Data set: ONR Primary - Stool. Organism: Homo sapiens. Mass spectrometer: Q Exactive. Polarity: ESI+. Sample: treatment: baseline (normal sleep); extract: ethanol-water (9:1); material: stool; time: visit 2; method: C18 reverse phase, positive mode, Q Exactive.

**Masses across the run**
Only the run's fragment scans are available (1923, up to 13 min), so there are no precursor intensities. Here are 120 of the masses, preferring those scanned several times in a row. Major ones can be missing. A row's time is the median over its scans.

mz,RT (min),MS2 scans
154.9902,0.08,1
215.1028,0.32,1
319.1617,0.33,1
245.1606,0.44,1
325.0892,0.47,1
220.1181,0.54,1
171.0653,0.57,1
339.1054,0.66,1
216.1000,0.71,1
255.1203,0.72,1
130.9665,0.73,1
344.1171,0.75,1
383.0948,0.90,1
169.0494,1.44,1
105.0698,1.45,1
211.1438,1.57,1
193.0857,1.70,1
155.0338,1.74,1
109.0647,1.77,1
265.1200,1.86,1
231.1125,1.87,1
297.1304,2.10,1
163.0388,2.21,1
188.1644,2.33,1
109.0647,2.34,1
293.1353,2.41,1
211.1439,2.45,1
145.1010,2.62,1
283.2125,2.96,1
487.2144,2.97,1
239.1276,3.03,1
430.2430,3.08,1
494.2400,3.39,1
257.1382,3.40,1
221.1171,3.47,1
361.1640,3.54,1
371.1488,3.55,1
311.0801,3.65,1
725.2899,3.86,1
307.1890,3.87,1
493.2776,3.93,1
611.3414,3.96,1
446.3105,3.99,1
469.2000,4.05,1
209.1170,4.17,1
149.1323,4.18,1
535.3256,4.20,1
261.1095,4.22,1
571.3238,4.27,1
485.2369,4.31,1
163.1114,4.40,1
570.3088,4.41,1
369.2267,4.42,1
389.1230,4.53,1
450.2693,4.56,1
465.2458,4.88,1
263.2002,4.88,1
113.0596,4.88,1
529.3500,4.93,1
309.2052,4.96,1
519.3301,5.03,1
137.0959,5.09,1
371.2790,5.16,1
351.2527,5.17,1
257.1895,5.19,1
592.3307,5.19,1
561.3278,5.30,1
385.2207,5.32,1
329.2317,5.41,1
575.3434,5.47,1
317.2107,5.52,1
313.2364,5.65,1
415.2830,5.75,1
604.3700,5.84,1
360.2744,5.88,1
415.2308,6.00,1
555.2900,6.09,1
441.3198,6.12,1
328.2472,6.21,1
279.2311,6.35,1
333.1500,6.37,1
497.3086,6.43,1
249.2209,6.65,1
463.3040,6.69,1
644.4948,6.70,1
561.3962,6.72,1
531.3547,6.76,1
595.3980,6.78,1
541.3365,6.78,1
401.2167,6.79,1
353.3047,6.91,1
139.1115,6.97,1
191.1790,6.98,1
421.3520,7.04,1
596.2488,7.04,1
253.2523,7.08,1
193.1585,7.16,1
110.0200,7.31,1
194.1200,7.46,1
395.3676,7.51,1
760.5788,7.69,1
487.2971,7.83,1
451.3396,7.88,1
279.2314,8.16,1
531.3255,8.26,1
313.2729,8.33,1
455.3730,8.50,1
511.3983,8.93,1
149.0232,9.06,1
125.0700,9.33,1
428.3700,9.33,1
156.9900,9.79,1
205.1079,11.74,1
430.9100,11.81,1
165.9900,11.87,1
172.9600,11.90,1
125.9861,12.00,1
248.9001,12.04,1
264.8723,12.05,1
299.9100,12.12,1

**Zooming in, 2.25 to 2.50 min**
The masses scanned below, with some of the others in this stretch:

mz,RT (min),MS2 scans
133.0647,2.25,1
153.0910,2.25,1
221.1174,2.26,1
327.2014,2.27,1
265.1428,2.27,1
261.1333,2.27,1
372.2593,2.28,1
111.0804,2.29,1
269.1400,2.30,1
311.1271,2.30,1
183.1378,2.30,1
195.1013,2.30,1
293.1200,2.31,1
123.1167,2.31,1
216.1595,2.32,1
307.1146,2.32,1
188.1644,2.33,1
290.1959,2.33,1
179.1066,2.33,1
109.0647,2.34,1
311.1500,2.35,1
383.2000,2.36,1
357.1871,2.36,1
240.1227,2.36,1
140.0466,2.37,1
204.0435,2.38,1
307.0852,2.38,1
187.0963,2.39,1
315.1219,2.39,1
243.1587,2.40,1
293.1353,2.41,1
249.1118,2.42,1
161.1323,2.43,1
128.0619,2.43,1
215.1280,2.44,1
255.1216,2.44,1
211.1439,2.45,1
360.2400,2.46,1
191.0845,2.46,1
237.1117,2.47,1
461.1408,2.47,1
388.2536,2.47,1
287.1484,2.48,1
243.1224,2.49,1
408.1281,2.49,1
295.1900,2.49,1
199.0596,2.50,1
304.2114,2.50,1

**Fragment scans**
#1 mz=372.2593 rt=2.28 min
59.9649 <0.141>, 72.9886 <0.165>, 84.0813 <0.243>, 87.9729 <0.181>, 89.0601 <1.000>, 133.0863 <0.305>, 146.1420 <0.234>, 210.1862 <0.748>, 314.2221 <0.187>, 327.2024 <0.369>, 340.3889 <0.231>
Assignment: The ion is C16H38NO8+. Class: Organooxygen compounds. A better scan would help confirm this.
Fragment ions: 89.0601 = C4H9O2+; 133.0863 = C6H13O3+; 210.1862 = C13H24NO+; 327.2024 = C14H31O8+ (C2H7N lost)

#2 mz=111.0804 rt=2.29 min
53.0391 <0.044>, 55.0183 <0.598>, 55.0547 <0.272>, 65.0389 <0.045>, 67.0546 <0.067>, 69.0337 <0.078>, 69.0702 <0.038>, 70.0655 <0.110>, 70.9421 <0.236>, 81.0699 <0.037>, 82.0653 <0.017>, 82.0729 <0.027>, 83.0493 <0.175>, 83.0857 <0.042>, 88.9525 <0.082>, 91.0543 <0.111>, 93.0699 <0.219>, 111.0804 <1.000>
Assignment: Neutral losses: H2O to 93.0699, C2H4 to 83.0493, C3H6 to 69.0337, C4H8 to 55.0183. Fragments with one fitting formula: 93.0699 C7H9+, 83.0857 C6H11+, 83.0493 C5H7O+, 81.0699 C6H9+, 70.0655 C4H8N+, 69.0702 C5H9+, 69.0337 C4H5O+, 67.0546 C5H7+, 65.0389 C5H5+, 55.0547 C4H7+, 55.0183 C3H3O+, 53.0391 C4H5+. Often a marker: 70.0655 (proline immonium); isomers are possible. Formula: undetermined. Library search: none.

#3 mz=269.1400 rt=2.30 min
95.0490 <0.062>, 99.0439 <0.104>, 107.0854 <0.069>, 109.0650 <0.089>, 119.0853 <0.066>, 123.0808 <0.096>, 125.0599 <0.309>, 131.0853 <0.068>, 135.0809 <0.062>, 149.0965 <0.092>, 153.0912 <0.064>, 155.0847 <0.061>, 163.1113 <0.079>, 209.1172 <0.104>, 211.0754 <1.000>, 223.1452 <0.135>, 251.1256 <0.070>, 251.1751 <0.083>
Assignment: Fragments with one fitting formula: 153.0912 C9H13O2+, 149.0965 C10H13O+, 135.0809 C9H11O+, 131.0853 C10H11+, 125.0599 C7H9O2+, 123.0808 C8H11O+, 119.0853 C9H11+, 109.0650 C7H9O+, 107.0854 C8H11+, 99.0439 C5H7O2+, 95.0490 C6H7O+. Formula: undetermined. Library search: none.

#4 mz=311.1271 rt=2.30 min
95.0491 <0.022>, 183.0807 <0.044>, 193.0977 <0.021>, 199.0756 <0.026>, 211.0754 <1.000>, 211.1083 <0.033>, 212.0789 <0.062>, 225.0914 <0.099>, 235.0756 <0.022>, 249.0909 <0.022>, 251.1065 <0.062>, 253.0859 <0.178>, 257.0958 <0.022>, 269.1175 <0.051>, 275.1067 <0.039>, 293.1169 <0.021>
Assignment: The ion is C19H19O4+. A better scan would help confirm this.
Fragment ions: 183.0807 = C13H11O+; 211.0754 = C14H11O2+; 225.0914 = C15H13O2+ (C4H6O2 lost); 251.1065 = C17H15O2+ (C2H4O2 lost); 253.0859 = C16H13O3+ (C3H6O lost); 269.1175 = C17H17O3+ (C2H2O lost)

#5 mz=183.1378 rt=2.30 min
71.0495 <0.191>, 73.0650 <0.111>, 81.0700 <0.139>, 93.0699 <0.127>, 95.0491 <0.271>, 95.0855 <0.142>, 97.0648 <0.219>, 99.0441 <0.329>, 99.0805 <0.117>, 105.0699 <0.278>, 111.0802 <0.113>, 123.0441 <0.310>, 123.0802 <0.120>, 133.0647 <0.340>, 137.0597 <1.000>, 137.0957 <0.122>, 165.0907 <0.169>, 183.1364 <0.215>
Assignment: The ion is C11H19O2+.
Fragment ions: 71.0495 = C4H7O+; 73.0650 = C4H9O+; 81.0700 = C6H9+; 93.0699 = C7H9+ (C4H10O2 lost); 95.0491 = C6H7O+ (C5H12O lost); 95.0855 = C7H11+ (C4H8O2 lost); 97.0648 = C6H9O+ (C5H10O lost); 99.0441 = C5H7O2+ (C6H12 lost); 99.0805 = C6H11O+ (C5H8O lost); 105.0699 = C8H9+; 111.0802 = C7H11O+ (C4H8O lost); 123.0802 = C8H11O+ (C3H8O lost); 137.0957 = C9H13O+ (C2H6O lost); 183.1364 = C11H19O2+ precursor

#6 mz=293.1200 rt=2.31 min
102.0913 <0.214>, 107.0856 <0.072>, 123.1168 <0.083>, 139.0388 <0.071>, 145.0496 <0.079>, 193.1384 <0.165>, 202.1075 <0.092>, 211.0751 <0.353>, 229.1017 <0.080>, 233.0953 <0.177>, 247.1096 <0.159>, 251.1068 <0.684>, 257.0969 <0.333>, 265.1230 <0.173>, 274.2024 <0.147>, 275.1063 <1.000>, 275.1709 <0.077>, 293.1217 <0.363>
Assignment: Fragments with one fitting formula: 139.0388 C7H7O3+, 123.1168 C9H15+, 107.0856 C8H11+, 102.0913 C5H12NO+. Formula: undetermined. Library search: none.

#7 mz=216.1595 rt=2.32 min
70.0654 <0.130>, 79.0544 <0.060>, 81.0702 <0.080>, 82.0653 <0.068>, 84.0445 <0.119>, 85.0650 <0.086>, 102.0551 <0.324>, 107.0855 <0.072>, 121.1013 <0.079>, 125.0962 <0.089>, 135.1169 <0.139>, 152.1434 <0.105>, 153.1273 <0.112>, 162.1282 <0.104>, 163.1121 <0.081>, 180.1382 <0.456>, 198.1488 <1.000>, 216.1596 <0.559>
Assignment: C11H22NO3+; most likely C11H21NO3 as [M+H]+. No structure assigned.
Fragment ions: 70.0654 = C4H8N+; 79.0544 = C6H7+; 81.0702 = C6H9+; 82.0653 = C5H8N+; 84.0445 = C4H6NO+; 85.0650 = C5H9O+; 102.0551 = C4H8NO2+; 107.0855 = C8H11+; 125.0962 = C8H13O+ (C3H9NO2 lost); 135.1169 = C10H15+; 152.1434 = C10H18N+ (CH2O2 + H2O lost); 153.1273 = C10H17O+ (CH5NO2 lost); 162.1282 = C11H16N+ (3 H2O lost); 163.1121 = C11H15O+ (2 H2O + NH3 lost); 180.1382 = C11H18NO+ (2 H2O lost); 198.1488 = C11H20NO2+ (H2O lost); 216.1596 = C11H22NO3+ precursor

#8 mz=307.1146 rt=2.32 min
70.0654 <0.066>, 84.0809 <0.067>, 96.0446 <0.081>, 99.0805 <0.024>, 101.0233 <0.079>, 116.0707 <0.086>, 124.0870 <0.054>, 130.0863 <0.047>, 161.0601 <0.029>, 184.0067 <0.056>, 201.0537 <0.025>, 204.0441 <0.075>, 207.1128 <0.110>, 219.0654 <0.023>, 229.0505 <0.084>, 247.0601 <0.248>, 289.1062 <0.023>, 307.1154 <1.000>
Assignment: Fragments with one fitting formula: 130.0863 C6H12NO2+, 124.0870 C6H10N3+, 116.0707 C5H10NO2+, 101.0233 C4H5O3+, 99.0805 C6H11O+, 96.0446 C5H6NO+, 84.0809 C5H10N+, 70.0654 C4H8N+. Often a marker: 84.0809 (lysine or pipecolate immonium), 70.0654 (proline immonium); isomers are possible. Formula: undetermined. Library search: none.

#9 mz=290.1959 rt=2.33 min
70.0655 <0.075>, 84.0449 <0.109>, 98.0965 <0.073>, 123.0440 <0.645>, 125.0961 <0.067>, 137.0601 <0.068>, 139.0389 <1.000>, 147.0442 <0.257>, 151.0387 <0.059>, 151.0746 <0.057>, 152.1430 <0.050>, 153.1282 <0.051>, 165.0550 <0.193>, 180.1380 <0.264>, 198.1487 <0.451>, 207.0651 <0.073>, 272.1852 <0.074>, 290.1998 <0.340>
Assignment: The ion is C14H28NO5+.
Fragment ions: 70.0655 = C4H8N+; 84.0449 = C4H6NO+; 98.0965 = C6H12N+; 123.0440 = C7H7O2+; 125.0961 = C8H13O+; 137.0601 = C8H9O2+; 139.0389 = C7H7O3+; 147.0442 = C9H7O2+; 151.0387 = C8H7O3+; 151.0746 = C9H11O2+; 152.1430 = C10H18N+; 153.1282 = C10H17O+; 180.1380 = C11H18NO+; 198.1487 = C11H20NO2+ (C3H8O3 lost); 272.1852 = C14H26NO4+ (H2O lost)

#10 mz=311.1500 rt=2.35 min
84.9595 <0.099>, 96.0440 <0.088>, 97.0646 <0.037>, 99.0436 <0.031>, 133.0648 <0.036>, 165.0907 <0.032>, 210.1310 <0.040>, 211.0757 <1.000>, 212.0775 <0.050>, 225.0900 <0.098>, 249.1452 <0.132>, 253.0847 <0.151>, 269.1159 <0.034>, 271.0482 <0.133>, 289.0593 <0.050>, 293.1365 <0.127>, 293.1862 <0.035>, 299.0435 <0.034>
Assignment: Tentative formulas, best first: C17H19N4O2+, score 0.57. Top candidate: [M+H]+ of C17H18N4O2. Under C17H19N4O2+: fragment formulas: 211.0757 C14H11O2+, 96.0440 C5H6NO+. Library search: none.

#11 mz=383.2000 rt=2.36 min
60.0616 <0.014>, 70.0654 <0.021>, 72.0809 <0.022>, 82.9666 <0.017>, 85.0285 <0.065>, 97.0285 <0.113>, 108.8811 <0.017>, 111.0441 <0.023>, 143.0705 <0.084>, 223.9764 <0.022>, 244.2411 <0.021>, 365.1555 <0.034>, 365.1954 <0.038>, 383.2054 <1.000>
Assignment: Fragments with one fitting formula: 143.0705 C7H11O3+, 111.0441 C6H7O2+, 97.0285 C5H5O2+, 85.0285 C4H5O2+, 72.0809 C4H10N+, 70.0654 C4H8N+. Often a marker: 70.0654 (proline immonium); isomers are possible. Tentative formulas, best first: C19H31N2O4S+, score 0.12. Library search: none.

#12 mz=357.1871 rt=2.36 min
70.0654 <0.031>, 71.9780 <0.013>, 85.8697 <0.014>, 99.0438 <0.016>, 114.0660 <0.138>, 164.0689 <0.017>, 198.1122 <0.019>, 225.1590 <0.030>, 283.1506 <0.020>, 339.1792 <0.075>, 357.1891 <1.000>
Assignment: Fragments with one fitting formula: 114.0660 C4H8N3O+, 99.0438 C5H7O2+, 70.0654 C4H8N+. Often a marker: 70.0654 (proline immonium); isomers are possible. Formula: undetermined. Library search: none.

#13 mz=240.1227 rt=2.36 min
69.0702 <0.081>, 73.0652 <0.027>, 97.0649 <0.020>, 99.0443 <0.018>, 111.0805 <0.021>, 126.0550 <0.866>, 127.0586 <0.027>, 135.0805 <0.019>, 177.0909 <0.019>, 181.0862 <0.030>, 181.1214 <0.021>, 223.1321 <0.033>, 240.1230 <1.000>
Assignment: The ion is C12H18NO4+.
Fragment ions: 69.0702 = C5H9+; 126.0550 = C6H8NO2+; 240.1230 = C12H18NO4+ precursor

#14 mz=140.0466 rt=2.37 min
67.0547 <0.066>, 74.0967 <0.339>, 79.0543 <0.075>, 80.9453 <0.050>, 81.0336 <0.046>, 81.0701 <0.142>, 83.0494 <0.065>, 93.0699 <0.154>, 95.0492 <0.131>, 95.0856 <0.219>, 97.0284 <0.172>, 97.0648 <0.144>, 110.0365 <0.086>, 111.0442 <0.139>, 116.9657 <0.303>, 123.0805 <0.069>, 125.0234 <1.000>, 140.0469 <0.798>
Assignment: Fragments with one fitting formula: 125.0234 C6H5O3+, 111.0442 C6H7O2+, 97.0284 C5H5O2+, 95.0492 C6H7O+, 83.0494 C5H7O+, 79.0543 C6H7+, 67.0547 C5H7+. Formula: undetermined. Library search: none.

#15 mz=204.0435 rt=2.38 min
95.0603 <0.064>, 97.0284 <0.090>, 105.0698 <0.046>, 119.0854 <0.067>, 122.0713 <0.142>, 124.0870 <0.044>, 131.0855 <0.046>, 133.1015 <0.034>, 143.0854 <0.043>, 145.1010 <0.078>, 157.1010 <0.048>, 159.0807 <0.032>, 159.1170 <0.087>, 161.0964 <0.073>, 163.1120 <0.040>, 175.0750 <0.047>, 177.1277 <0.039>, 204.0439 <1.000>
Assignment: The ion is C6H10N3O3S+. A better scan would help confirm this.

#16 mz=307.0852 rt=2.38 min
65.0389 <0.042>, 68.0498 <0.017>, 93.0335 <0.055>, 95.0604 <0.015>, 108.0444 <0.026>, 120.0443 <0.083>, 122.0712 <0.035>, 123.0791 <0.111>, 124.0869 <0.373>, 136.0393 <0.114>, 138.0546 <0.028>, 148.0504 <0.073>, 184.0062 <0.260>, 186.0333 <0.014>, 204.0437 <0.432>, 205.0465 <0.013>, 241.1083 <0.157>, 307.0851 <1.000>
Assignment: Likely Cc1cc(C)nc(NS(=O)(=O)c2ccc(NC=O)cc2)n1 (C13H14N4O3S, [M+H]+). Class: Benzene and substituted derivatives.
Ranked candidates for C13H14N4O3S [M+H]+: 73% Cc1cc(C)nc(NS(=O)(=O)c2ccc(NC=O)cc2)n1; 27% none of these
Fragment ions: 65.0389 = C5H5+; 93.0335 = C6H5O+; 108.0444 = C6H6NO+; 120.0443 = C7H6NO+ from *c1ccc(NC=O)cc1; 122.0712 = C6H8N3+ from *Nc1nc(C)cc(C)n1; 123.0791 = C6H9N3+•; 124.0869 = C6H10N3+ from *Nc1nc(C)cc(C)n1; 136.0393 = C7H6NO2+; 138.0546 = C7H8NO2+; 148.0504 = C7H6N3O+; 184.0062 = C7H6NO3S+ from *S(=O)(=O)c1ccc(NC=O)cc1; 204.0437 = C6H10N3O3S+; 241.1083 = C13H13N4O+ (H2O2S lost); 307.0851 = C13H15N4O3S+ precursor

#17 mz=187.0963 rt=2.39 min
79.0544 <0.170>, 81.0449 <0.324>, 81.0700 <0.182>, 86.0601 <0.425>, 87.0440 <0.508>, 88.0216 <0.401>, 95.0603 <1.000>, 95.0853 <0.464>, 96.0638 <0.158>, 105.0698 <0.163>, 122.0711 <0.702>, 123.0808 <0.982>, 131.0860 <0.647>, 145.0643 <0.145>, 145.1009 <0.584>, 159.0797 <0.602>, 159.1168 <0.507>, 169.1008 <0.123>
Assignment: Ion formula probably C9H15O4+. A better scan would help confirm this.

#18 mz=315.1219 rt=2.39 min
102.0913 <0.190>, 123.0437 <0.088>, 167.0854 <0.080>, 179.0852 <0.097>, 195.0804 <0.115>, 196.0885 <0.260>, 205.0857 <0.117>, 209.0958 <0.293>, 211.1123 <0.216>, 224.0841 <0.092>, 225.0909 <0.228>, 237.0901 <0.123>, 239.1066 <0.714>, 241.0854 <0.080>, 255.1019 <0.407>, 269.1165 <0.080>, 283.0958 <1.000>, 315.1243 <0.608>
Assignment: C18H19O5+; most likely C18H18O5 as [M+H]+. No structure assigned.
Fragment ions: 123.0437 = C7H7O2+; 167.0854 = C13H11+; 179.0852 = C14H11+; 195.0804 = C14H11O+; 196.0885 = C14H12O+•; 205.0857 = C12H13O3+; 209.0958 = C15H13O+; 211.1123 = C15H15O+; 225.0909 = C15H13O2+ (C3H6O3 lost); 237.0901 = C16H13O2+ (C2H6O3 lost); 239.1066 = C16H15O2+ (C2H4O3 lost); 241.0854 = C15H13O3+ (C3H6O2 lost); 255.1019 = C16H15O3+ (C2H4O2 lost); 269.1165 = C17H17O3+ (CH2O2 lost); 283.0958 = C17H15O4+ (CH4O lost); 315.1243 = C18H19O5+ precursor

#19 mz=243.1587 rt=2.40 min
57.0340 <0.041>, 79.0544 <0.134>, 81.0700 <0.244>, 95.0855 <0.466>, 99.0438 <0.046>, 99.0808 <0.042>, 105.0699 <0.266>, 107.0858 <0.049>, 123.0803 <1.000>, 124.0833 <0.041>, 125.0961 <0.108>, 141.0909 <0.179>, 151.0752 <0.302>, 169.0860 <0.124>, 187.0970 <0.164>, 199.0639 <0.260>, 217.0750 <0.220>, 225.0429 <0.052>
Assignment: C13H23O4+; most likely C13H22O4 as [M+H]+. No structure assigned.
Fragment ions: 57.0340 = C3H5O+; 79.0544 = C6H7+; 81.0700 = C6H9+; 95.0855 = C7H11+; 99.0438 = C5H7O2+; 99.0808 = C6H11O+; 105.0699 = C8H9+; 107.0858 = C8H11+; 123.0803 = C8H11O+; 125.0961 = C8H13O+; 141.0909 = C8H13O2+; 169.0860 = C9H13O3+ (C4H10O lost); 187.0970 = C9H15O4+ (C4H8 lost)

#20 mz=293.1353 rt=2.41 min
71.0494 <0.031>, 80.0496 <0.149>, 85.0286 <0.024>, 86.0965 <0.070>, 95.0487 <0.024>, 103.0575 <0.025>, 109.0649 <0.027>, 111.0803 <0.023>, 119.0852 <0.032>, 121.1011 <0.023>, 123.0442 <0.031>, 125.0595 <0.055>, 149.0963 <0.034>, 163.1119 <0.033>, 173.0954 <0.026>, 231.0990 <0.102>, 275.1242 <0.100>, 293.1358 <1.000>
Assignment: Formula C12H16N6O3 ([M+H]+), rings plus double bonds: 8. No structure assigned.
Fragment ions: 71.0494 = C4H7O+; 80.0496 = C5H6N+; 85.0286 = C4H5O2+; 86.0965 = C5H12N+; 95.0487 = C6H7O+; 109.0649 = C7H9O+; 111.0803 = C7H11O+; 123.0442 = C7H7O2+; 125.0595 = C7H9O2+; 173.0954 = C10H11N3+•; 231.0990 = C10H11N6O+ (C2H6O2 lost); 275.1242 = C12H15N6O2+ (H2O lost); 293.1358 = C12H17N6O3+ precursor

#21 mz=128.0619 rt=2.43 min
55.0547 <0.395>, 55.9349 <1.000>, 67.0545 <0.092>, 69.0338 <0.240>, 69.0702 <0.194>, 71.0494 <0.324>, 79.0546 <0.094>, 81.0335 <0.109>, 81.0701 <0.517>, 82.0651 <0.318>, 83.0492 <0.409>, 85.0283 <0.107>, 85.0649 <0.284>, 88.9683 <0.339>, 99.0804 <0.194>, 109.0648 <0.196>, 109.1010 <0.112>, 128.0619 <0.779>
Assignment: Fragments with one fitting formula: 79.0546 C6H7+, 67.0545 C5H7+. Formula: undetermined. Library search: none.

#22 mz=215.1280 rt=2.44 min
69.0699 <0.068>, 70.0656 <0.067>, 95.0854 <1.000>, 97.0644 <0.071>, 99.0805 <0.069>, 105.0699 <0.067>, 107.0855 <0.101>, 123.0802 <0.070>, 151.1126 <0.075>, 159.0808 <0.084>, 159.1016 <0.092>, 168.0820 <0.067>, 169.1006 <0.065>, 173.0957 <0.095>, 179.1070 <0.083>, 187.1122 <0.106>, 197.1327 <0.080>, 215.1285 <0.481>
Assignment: Ion formula probably C11H19O4+. Another ion of the same compound would help confirm this.
Fragment ions: 69.0699 = C5H9+; 95.0854 = C7H11+; 97.0644 = C6H9O+; 99.0805 = C6H11O+; 105.0699 = C8H9+; 107.0855 = C8H11+; 123.0802 = C8H11O+ (C3H8O3 lost); 151.1126 = C10H15O+ (CH2O2 + H2O lost); 159.1016 = C8H15O3+ (C3H4O lost); 179.1070 = C11H15O2+ (2 H2O lost); 215.1285 = C11H19O4+ precursor

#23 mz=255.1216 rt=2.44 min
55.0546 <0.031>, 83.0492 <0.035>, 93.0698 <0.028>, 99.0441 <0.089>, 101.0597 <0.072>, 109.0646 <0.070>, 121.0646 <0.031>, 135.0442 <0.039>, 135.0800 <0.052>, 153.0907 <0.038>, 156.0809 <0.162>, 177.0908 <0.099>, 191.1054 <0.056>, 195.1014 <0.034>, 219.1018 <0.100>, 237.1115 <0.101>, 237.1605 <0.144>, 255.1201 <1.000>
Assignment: Neutral losses: H2O to 237.1115, 2 H2O to 219.1018, CH2O2 + H2O to 191.1054, C6H10O4 to 109.0646. Fragments with one fitting formula: 156.0809 C11H10N+, 135.0800 C9H11O+, 121.0646 C8H9O+, 109.0646 C7H9O+, 101.0597 C5H9O2+, 99.0441 C5H7O2+, 93.0698 C7H9+, 83.0492 C5H7O+, 55.0546 C4H7+. Formula: undetermined. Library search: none.

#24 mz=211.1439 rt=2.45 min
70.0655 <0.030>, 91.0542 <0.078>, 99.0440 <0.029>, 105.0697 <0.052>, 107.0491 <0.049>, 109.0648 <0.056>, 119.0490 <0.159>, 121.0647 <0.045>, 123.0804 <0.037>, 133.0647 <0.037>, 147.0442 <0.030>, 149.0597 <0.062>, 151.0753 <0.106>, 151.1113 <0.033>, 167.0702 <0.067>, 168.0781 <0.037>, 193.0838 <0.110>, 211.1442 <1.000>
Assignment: Tentatively Cyclo(proline-leucine), CC(C)CC1NC(=O)C2CCCN2C1=O or a related isomer (C11H18N2O2, [M+H]+).
Ranked candidates for C11H18N2O2 [M+H]+: 24% Cyclo(proline-leucine), CC(C)CC1NC(=O)C2CCCN2C1=O; 76% none of these
Fragment ions: 70.0655 = C4H8N+; 91.0542 = C7H7+; 99.0440 = C5H7O2+; 105.0697 = C8H9+; 107.0491 = C7H7O+; 109.0648 = C7H9O+; 119.0490 = C8H7O+; 121.0647 = C8H9O+ (C3H10N2O lost); 123.0804 = C8H11O+ (C3H8N2O lost); 133.0647 = C9H9O+; 151.0753 = C9H11O2+ (C2H8N2 lost); 151.1113 = C10H15O+ (CH4N2O lost); 211.1442 = C11H19N2O2+ precursor

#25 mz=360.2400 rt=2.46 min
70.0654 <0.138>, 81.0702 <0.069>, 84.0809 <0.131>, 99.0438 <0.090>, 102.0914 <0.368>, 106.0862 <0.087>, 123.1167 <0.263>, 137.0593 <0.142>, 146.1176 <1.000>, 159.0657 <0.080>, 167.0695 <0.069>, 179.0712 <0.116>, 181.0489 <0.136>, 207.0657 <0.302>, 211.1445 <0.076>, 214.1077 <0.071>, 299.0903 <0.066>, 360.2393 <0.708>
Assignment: Fragments with one fitting formula: 146.1176 C7H16NO2+, 123.1167 C9H15+, 106.0862 C4H12NO2+, 102.0914 C5H12NO+, 99.0438 C5H7O2+, 84.0809 C5H10N+, 81.0702 C6H9+, 70.0654 C4H8N+. Formula: undetermined. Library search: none.

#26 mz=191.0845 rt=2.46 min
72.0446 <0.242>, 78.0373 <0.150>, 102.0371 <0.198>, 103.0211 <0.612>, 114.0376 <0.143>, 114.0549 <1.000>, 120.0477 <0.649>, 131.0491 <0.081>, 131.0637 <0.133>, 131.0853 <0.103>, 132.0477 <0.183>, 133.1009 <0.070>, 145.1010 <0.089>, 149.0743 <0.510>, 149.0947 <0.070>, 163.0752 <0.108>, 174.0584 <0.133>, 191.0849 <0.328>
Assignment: C7H15N2O2S+; most likely C7H14N2O2S as [M+H]+. No structure assigned.
Ranked candidates for C7H14N2O2S [M+H]+: 38% S-[2-(3-aminopropanoylamino)ethyl] ethanethioate, CC(=O)SCCNC(=O)CCN; 4% CC(=O)NCCC(=O)SCCN (in silico); 58% none of these
Fragment ions: 72.0446 = C3H6NO+; 78.0373 = C2H8NS+; 102.0371 = C4H8NS+ (C3H7NO2 lost); 103.0211 = C4H7OS+ (C3H8N2O lost); 114.0376 = C5H8NS+ (C2H7NO2 lost); 114.0549 = C5H8NO2+ (C2H7NS lost); 120.0477 = C4H10NOS+ (C3H5NO lost); 131.0637 = C5H11N2S+ (C2H4O2 lost); 132.0477 = C5H10NOS+ (C2H5NO lost); 149.0743 = C5H13N2OS+ (C2H2O lost); 174.0584 = C7H12NO2S+ (NH3 lost); 191.0849 = C7H15N2O2S+ precursor

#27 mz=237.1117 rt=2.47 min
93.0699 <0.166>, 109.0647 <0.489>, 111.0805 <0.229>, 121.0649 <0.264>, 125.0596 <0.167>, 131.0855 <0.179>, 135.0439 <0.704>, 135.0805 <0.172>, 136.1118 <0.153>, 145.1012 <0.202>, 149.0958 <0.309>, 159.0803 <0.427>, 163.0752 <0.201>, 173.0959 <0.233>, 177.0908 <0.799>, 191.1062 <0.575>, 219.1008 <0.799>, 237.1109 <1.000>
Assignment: The ion is C13H17O4+. Another ion of the same compound would help confirm this.
Fragment ions: 93.0699 = C7H9+; 109.0647 = C7H9O+; 111.0805 = C7H11O+; 121.0649 = C8H9O+; 125.0596 = C7H9O2+; 131.0855 = C10H11+; 135.0439 = C8H7O2+; 135.0805 = C9H11O+; 145.1012 = C11H13+ (C2H4O4 lost); 149.0958 = C10H13O+ (C3H4O3 lost); 159.0803 = C11H11O+ (C2H6O3 lost); 163.0752 = C10H11O2+ (C3H6O2 lost); 173.0959 = C12H13O+ (CH2O2 + H2O lost); 177.0908 = C11H13O2+ (C2H4O2 lost); 191.1062 = C12H15O2+ (CH2O2 lost); 219.1008 = C13H15O3+ (H2O lost); 237.1109 = C13H17O4+ precursor

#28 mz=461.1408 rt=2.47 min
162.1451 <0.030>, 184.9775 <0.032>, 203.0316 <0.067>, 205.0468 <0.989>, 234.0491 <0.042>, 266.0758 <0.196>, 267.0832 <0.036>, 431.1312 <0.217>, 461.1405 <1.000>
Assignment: C21H26NaO10+; most likely C21H26O10 as [M+Na]+. No structure assigned.
Ranked candidates for C21H26O10 [M+Na]+: 16% COc1cc(C(O)C(CO)Oc2c(OC)cc(C(=O)C(O)CO)cc2OC)ccc1O (in silico); 84% none of these
Fragment ions: 203.0316 = C9H8NaO4+; 205.0468 = C9H10NaO4+; 266.0758 = C11H15NaO6+•; 431.1312 = C20H24NaO9+ (CH2O lost); 461.1405 = C21H26NaO10+ precursor

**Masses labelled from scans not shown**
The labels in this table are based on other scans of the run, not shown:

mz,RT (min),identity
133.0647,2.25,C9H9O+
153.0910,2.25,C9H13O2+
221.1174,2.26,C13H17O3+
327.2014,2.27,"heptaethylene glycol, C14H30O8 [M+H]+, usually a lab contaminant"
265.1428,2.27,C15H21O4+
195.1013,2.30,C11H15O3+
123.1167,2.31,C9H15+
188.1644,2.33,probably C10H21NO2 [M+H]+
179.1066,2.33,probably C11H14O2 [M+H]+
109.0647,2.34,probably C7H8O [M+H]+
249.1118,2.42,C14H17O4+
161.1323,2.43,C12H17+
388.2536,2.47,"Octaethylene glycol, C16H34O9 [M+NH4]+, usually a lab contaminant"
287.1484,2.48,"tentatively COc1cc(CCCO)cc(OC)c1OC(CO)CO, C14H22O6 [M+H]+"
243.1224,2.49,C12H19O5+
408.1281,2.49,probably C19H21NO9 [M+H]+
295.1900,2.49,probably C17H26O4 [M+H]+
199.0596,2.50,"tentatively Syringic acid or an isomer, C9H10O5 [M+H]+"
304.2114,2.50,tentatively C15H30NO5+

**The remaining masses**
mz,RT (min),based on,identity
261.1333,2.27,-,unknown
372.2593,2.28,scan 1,probably C16H38NO8+
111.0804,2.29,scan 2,unknown
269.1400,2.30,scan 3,unknown
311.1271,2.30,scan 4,probably C19H19O4+
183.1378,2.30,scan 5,C11H19O2+
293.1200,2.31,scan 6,unknown
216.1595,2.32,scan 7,probably C11H21NO3 [M+H]+
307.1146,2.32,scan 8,unknown
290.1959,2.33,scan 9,C14H28NO5+
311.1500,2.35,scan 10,unknown
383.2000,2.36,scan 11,unknown
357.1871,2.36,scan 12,unknown
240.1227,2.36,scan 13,C12H18NO4+
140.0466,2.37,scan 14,unknown
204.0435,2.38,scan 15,probably C6H10N3O3S+
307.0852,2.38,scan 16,"likely Cc1cc(C)nc(NS(=O)(=O)c2ccc(NC=O)cc2)n1, C13H14N4O3S [M+H]+"
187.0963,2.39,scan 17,tentatively C9H15O4+
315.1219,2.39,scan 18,probably C18H18O5 [M+H]+
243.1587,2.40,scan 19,probably C13H22O4 [M+H]+
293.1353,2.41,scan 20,probably C12H16N6O3 [M+H]+
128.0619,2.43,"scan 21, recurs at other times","unknown (perhaps background, or a peak's tail)"
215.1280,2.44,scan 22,tentatively C11H19O4+
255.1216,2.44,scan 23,unknown
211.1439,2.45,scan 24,"tentatively Cyclo(proline-leucine) or an isomer, C11H18N2O2 [M+H]+"
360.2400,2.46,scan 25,unknown
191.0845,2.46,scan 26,probably C7H14N2O2S [M+H]+
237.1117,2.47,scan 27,probably C13H17O4+
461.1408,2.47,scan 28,probably C21H26O10 [M+Na]+